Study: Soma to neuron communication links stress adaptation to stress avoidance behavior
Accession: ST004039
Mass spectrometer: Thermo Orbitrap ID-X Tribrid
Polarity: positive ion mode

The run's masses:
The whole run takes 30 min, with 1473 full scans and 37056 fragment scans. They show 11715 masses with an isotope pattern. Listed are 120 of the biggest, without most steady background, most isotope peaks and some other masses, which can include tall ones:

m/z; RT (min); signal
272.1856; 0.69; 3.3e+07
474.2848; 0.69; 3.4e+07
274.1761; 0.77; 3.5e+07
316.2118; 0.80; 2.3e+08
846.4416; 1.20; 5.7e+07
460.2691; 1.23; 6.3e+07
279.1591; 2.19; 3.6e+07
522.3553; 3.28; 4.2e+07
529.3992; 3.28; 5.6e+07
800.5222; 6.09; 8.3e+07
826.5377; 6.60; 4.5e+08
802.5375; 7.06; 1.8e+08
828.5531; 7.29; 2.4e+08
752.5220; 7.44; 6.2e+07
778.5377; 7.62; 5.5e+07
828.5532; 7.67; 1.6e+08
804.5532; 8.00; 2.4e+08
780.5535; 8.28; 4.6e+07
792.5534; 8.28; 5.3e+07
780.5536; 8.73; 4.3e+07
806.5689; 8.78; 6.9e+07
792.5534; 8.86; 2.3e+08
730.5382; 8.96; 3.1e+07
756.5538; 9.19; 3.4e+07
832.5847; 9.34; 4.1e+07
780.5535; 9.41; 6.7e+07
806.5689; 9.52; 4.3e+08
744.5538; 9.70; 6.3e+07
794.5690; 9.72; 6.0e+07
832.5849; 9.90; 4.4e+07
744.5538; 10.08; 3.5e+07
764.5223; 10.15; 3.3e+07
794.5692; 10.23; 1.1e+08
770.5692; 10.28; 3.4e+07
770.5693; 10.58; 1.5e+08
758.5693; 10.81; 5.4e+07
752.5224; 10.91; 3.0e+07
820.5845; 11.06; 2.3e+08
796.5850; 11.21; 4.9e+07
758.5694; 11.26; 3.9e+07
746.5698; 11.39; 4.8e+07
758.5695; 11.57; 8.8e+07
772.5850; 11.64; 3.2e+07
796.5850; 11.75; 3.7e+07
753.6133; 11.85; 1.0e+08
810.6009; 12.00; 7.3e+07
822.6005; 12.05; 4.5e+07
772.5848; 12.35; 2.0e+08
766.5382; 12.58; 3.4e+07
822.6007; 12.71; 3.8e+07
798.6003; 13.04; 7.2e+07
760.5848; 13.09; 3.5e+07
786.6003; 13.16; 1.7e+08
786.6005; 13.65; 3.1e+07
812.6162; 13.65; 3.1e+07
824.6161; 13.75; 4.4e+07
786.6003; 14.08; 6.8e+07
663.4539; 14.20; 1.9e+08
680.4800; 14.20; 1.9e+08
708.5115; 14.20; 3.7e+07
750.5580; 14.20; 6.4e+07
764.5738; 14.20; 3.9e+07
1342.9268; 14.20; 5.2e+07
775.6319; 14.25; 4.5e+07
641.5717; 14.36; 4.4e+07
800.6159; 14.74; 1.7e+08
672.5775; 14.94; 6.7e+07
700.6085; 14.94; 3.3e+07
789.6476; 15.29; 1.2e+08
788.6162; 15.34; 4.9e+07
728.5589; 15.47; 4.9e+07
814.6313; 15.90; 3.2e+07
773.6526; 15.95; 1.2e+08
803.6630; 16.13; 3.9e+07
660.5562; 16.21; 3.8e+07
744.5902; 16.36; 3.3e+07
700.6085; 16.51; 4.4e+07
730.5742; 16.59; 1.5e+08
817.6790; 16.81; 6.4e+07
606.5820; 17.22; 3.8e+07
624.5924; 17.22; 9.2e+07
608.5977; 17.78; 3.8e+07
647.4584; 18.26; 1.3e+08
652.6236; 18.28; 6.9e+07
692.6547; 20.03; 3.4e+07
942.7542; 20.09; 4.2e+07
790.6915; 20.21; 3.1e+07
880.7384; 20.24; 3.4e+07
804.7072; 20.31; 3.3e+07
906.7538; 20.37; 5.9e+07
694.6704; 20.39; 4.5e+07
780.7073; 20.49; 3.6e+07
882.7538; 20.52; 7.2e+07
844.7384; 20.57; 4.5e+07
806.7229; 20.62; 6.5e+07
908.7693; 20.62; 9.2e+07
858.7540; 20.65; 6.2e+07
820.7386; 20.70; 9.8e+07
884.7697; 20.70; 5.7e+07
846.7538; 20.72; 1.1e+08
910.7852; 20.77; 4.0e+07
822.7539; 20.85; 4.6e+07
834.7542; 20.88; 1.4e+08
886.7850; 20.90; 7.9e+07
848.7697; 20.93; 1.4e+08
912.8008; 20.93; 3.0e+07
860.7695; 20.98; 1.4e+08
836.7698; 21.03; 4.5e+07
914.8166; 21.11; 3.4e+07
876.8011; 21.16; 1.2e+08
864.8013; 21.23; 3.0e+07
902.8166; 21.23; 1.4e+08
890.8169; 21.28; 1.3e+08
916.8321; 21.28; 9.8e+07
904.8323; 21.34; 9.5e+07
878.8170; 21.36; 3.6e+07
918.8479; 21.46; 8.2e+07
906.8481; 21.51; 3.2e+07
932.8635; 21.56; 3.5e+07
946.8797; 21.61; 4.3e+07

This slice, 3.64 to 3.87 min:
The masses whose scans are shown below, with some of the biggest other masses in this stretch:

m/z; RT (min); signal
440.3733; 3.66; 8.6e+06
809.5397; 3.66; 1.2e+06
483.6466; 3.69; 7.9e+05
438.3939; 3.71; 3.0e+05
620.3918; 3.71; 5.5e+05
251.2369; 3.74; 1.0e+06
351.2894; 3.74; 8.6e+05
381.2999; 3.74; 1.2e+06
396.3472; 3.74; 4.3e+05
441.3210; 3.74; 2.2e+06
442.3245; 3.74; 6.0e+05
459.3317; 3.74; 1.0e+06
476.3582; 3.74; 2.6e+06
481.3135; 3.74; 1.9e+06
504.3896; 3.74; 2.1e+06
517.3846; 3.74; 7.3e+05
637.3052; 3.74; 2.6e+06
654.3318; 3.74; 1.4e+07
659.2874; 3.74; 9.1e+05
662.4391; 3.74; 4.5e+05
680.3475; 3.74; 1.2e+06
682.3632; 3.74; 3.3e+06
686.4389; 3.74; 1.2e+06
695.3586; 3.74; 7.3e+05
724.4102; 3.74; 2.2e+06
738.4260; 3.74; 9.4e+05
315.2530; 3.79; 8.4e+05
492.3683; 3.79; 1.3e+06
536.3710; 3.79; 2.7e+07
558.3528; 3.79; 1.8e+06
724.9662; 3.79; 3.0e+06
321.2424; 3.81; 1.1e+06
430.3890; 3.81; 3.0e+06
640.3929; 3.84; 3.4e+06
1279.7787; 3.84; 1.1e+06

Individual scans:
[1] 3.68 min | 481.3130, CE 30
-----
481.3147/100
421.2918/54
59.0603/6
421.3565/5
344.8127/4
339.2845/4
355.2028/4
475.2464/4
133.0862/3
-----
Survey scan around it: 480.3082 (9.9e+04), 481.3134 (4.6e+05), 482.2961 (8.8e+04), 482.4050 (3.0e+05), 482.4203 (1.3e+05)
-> [M+Na]+ of C25H46O7; a weak lead is CCCCCCCCCCCCCCCC(CC(=O)OC(CO)COC(C)=O)OC(C)=O or something close to it. A better scan would help confirm this.
Annotated peaks:
- m/z 421.2918 C23H42NaO5+ (loss of C2H4O2)
- m/z 481.3147 C25H46NaO7+ precursor
Possible structures for C25H46O7 [M+Na]+ (probability):
- 0.15 CCCCCCCCCCCCCCCC(CC(=O)OC(CO)COC(C)=O)OC(C)=O
- 0.85 something else

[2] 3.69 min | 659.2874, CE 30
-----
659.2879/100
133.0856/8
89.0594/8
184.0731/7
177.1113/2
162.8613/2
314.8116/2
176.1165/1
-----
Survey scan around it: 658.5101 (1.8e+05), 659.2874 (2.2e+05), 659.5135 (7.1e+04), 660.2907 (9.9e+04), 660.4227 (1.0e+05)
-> By mass alone: 133.0856 C6H13O3+, 89.0594 C4H9O2+. Tentative formulas, best first: C29H48NaO15+, score 0.11. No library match. The spectrum may be mixed.

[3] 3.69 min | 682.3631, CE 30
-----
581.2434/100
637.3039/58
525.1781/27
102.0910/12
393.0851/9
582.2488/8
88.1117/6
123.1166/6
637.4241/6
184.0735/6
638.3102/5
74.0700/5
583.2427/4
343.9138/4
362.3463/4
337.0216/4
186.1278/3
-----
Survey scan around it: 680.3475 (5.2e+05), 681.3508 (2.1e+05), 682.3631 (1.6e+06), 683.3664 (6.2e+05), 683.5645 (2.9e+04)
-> Ion C34H46F2N9O4+; neutral C34H45F2N9O4, RDBE 16; structure open.
Annotated peaks:
- m/z 88.1117 C5H14N+
- m/z 102.0910 C5H12NO+
- m/z 123.1166 C9H15+
- m/z 525.1781 C24H23F2N8O4+
- m/z 581.2434 C28H31F2N8O4+
- m/z 637.3039 C32H39F2N8O4+ (loss of C2H7N)

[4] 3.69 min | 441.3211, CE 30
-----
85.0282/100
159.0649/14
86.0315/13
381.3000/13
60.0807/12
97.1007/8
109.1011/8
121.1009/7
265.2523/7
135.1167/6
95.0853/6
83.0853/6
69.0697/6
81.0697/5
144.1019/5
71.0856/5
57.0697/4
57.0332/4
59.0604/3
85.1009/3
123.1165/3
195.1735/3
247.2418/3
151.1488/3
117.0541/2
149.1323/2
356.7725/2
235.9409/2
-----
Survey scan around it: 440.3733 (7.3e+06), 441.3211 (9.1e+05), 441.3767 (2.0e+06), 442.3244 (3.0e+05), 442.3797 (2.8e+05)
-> Ion formula probably C25H45O6+. The spectrum may be mixed.
Annotated peaks:
- m/z 57.0697 C4H9+
- m/z 69.0697 C5H9+
- m/z 71.0856 C5H11+
- m/z 81.0697 C6H9+
- m/z 83.0853 C6H11+
- m/z 85.0282 C4H5O2+
- m/z 95.0853 C7H11+
- m/z 97.1007 C7H13+
- m/z 109.1011 C8H13+
- m/z 121.1009 C9H13+
- m/z 135.1167 C10H15+
- m/z 159.0649 C7H11O4+
- m/z 265.2523 C18H33O+
- m/z 381.3000 C23H41O4+ (loss of C2H4O2)

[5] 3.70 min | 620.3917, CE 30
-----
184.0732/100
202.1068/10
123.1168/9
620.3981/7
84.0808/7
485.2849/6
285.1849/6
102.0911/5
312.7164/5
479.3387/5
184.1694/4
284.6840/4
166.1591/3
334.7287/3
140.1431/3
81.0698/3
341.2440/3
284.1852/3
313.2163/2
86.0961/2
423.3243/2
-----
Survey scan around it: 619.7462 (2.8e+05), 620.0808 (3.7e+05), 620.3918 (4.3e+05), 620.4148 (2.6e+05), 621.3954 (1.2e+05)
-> Ion formula probably C31H59NO9P+. The spectrum may be mixed.
Annotated peaks:
- m/z 84.0808 C5H10N+
- m/z 102.0911 C5H12NO+
- m/z 123.1168 C9H15+
- m/z 184.0732 C5H15NO4P+
- m/z 202.1068 C9H16NO4+
- m/z 285.1849 C19H25O2+
- m/z 620.3981 C31H59NO9P+ precursor

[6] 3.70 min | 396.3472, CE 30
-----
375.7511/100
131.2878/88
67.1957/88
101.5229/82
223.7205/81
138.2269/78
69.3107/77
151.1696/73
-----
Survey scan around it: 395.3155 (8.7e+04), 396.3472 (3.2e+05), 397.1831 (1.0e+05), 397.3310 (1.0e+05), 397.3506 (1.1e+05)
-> Ion formula probably C24H46NO3+. A better scan would help confirm this. Some main peaks are unassigned, so the spectrum may be mixed.

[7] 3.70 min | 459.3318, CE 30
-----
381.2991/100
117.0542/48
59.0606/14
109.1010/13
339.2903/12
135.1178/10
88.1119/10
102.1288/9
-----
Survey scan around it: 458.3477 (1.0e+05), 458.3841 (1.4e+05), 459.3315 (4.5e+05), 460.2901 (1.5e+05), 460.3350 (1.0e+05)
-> Appears at about the same time as scan 1, and together they fit one molecule, C25H46O7, as [M+Na]+ there and [M+H]+ here. That would make the ion C25H47O7+.
Annotated peaks:
- m/z 109.1010 C8H13+
- m/z 117.0542 C5H9O3+
- m/z 381.2991 C23H41O4+ (loss of C2H6O3)
Possible structures for C25H46O7 [M+H]+ (probability):
- 0.14 CCCCCCCCCCCCCCCC(CC(=O)OC(CO)COC(C)=O)OC(C)=O
- 0.86 something else

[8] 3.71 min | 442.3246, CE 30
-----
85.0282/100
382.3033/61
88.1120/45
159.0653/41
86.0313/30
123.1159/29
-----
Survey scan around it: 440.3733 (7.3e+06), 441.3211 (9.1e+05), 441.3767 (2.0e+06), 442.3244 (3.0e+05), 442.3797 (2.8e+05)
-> Ion formula probably C25H45O6+. The spectrum may be mixed.

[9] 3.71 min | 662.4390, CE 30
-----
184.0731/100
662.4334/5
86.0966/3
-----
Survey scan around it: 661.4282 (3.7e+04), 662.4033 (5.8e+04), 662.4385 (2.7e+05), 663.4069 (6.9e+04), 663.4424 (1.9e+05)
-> Tentatively the lipid PS O-28:2 (C34H64NO9P, [M+H]+). A better scan would help confirm this.
Annotated peaks:
- m/z 184.0731 C5H15NO4P+
- m/z 662.4334 C34H65NO9P+ precursor

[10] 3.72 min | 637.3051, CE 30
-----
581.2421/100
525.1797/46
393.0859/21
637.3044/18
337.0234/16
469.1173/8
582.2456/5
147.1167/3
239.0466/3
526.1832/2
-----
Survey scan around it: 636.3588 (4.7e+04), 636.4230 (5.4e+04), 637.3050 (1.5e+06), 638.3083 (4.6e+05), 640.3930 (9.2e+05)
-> Comes out with scan 3, whose fragments include this mass, so it may be a piece formed before the scan. Going by this scan only: Ion formula probably C33H51O8P2+.
Annotated peaks:
- m/z 337.0234 C11H15O8P2+
- m/z 393.0859 C15H23O8P2+
- m/z 469.1173 C21H27O8P2+
- m/z 525.1797 C25H35O8P2+
- m/z 581.2421 C29H43O8P2+ (loss of C4H8)
- m/z 637.3044 C33H51O8P2+ precursor
Possible structures for C33H50O8P2 [M+H]+ (probability):
- 0.47 CC(C)(C)c1ccc(OP2(=O)OCC3(CO2)COP(=O)(Oc2ccc(C(C)(C)C)cc2C(C)(C)C)OC3)c(C(C)(C)C)c1
- 0.53 something else

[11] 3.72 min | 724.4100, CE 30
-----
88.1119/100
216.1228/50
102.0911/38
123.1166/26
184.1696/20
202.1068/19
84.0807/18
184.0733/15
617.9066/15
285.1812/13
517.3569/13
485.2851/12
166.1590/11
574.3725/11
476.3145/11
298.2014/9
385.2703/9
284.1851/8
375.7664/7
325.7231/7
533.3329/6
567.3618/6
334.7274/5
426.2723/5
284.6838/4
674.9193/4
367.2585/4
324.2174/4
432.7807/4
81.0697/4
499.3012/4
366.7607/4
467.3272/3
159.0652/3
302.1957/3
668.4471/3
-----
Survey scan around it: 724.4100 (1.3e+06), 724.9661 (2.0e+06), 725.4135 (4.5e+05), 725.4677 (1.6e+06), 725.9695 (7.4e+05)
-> By mass alone: 166.1590 C11H20N+, 123.1166 C9H15+, 102.0911 C5H12NO+, 88.1119 C5H14N+, 84.0807 C5H10N+. No confident formula. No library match. The spectrum may be mixed.

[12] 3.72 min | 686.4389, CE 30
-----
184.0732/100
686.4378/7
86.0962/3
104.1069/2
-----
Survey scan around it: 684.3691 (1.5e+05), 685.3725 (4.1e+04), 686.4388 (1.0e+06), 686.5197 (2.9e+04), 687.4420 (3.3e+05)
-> Likely the lipid PS O-30:4 (C36H64NO9P, [M+H]+).
Annotated peaks:
- m/z 184.0732 C5H15NO4P+
- m/z 686.4378 C36H65NO9P+ precursor

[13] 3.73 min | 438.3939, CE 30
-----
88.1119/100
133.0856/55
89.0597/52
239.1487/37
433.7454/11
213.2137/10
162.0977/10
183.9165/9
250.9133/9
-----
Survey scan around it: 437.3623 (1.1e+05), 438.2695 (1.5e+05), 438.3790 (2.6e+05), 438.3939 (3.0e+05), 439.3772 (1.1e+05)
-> By mass alone: 133.0856 C6H13O3+, 89.0597 C4H9O2+, 88.1119 C5H14N+. No confident formula. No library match. The spectrum may be mixed.

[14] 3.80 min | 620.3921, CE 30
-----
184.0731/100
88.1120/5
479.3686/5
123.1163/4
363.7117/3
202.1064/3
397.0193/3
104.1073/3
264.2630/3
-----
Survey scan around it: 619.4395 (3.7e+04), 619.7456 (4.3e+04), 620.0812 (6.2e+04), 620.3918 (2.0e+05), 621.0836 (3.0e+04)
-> Ion formula probably C31H59NO9P+.
Annotated peaks:
- m/z 88.1120 C5H14N+
- m/z 123.1163 C9H15+
- m/z 184.0731 C5H15NO4P+

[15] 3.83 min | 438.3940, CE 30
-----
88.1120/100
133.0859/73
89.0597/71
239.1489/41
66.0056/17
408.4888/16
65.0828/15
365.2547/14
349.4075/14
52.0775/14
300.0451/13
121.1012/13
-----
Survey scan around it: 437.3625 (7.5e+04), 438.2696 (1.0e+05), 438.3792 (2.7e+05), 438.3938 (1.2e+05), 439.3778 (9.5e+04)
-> By mass alone: 133.0859 C6H13O3+, 121.1012 C9H13+, 89.0597 C4H9O2+, 88.1120 C5H14N+. No confident formula. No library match. The spectrum may be mixed.

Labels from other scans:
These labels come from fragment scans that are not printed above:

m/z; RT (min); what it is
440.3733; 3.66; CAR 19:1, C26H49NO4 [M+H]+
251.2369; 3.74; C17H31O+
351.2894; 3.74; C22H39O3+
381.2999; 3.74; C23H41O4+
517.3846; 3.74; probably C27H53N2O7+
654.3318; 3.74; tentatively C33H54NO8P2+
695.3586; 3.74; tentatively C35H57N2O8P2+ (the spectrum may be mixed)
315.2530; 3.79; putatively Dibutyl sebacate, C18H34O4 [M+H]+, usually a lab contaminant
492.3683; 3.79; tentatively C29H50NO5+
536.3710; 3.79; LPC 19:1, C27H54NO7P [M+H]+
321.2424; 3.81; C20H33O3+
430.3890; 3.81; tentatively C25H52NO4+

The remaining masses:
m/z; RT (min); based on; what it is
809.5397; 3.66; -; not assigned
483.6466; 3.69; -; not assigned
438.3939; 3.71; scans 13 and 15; not assigned
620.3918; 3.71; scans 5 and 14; tentatively C31H59NO9P+ (the spectrum may be mixed)
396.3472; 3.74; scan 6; tentatively C24H46NO3+ (the spectrum may be mixed)
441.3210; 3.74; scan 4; tentatively C25H45O6+ (the spectrum may be mixed)
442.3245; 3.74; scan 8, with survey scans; probably an isotope peak of 441.3210
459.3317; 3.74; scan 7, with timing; probably [M+H]+ of the molecule that gives 481.3135 (C25H46O7)
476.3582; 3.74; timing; probably [M+NH4]+ of the molecule that gives 481.3135 (C25H46O7)
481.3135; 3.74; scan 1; tentatively CCCCCCCCCCCCCCCC(CC(=O)OC(CO)COC(C)=O)OC(C)=O or an isomer, C25H46O7 [M+Na]+
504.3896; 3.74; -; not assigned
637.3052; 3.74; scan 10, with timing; C33H51O8P2+, probably an in-source fragment of the molecule that gives 682.3632 (C34H46F2N9O4+)
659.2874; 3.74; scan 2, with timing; probably [M+Na]+ of the molecule that gives 654.3318 (tentatively C33H50O8P2)
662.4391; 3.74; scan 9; tentatively PS O-28:2, C34H64NO9P [M+H]+
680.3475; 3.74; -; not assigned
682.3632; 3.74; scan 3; C34H46F2N9O4+
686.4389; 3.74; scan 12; likely PS O-30:4, C36H64NO9P [M+H]+
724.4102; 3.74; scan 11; not assigned
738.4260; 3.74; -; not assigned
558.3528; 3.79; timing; probably [M+Na]+ of the molecule that gives 536.3710 (LPC 19:1)
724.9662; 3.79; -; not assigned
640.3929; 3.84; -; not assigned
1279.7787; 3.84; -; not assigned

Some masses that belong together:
- At 3.74 min, 3 masses probably come from one molecule, tentatively CCCCCCCCCCCCCCCC(CC(=O)OC(CO)COC(C)=O)OC(C)=O or an isomer (C25H46O7): 481.3135 [M+Na]+, 459.3317 [M+H]+ and 476.3582 [M+NH4]+.
- At 3.74 min, 2 masses probably come from one molecule, C33H50O8P2: 654.3318 [M+NH4]+ and 659.2874 [M+Na]+.
- At 3.79 min, 2 masses probably come from one molecule, LPC 19:1 (C27H54NO7P): 536.3710 [M+H]+ and 558.3528 [M+Na]+.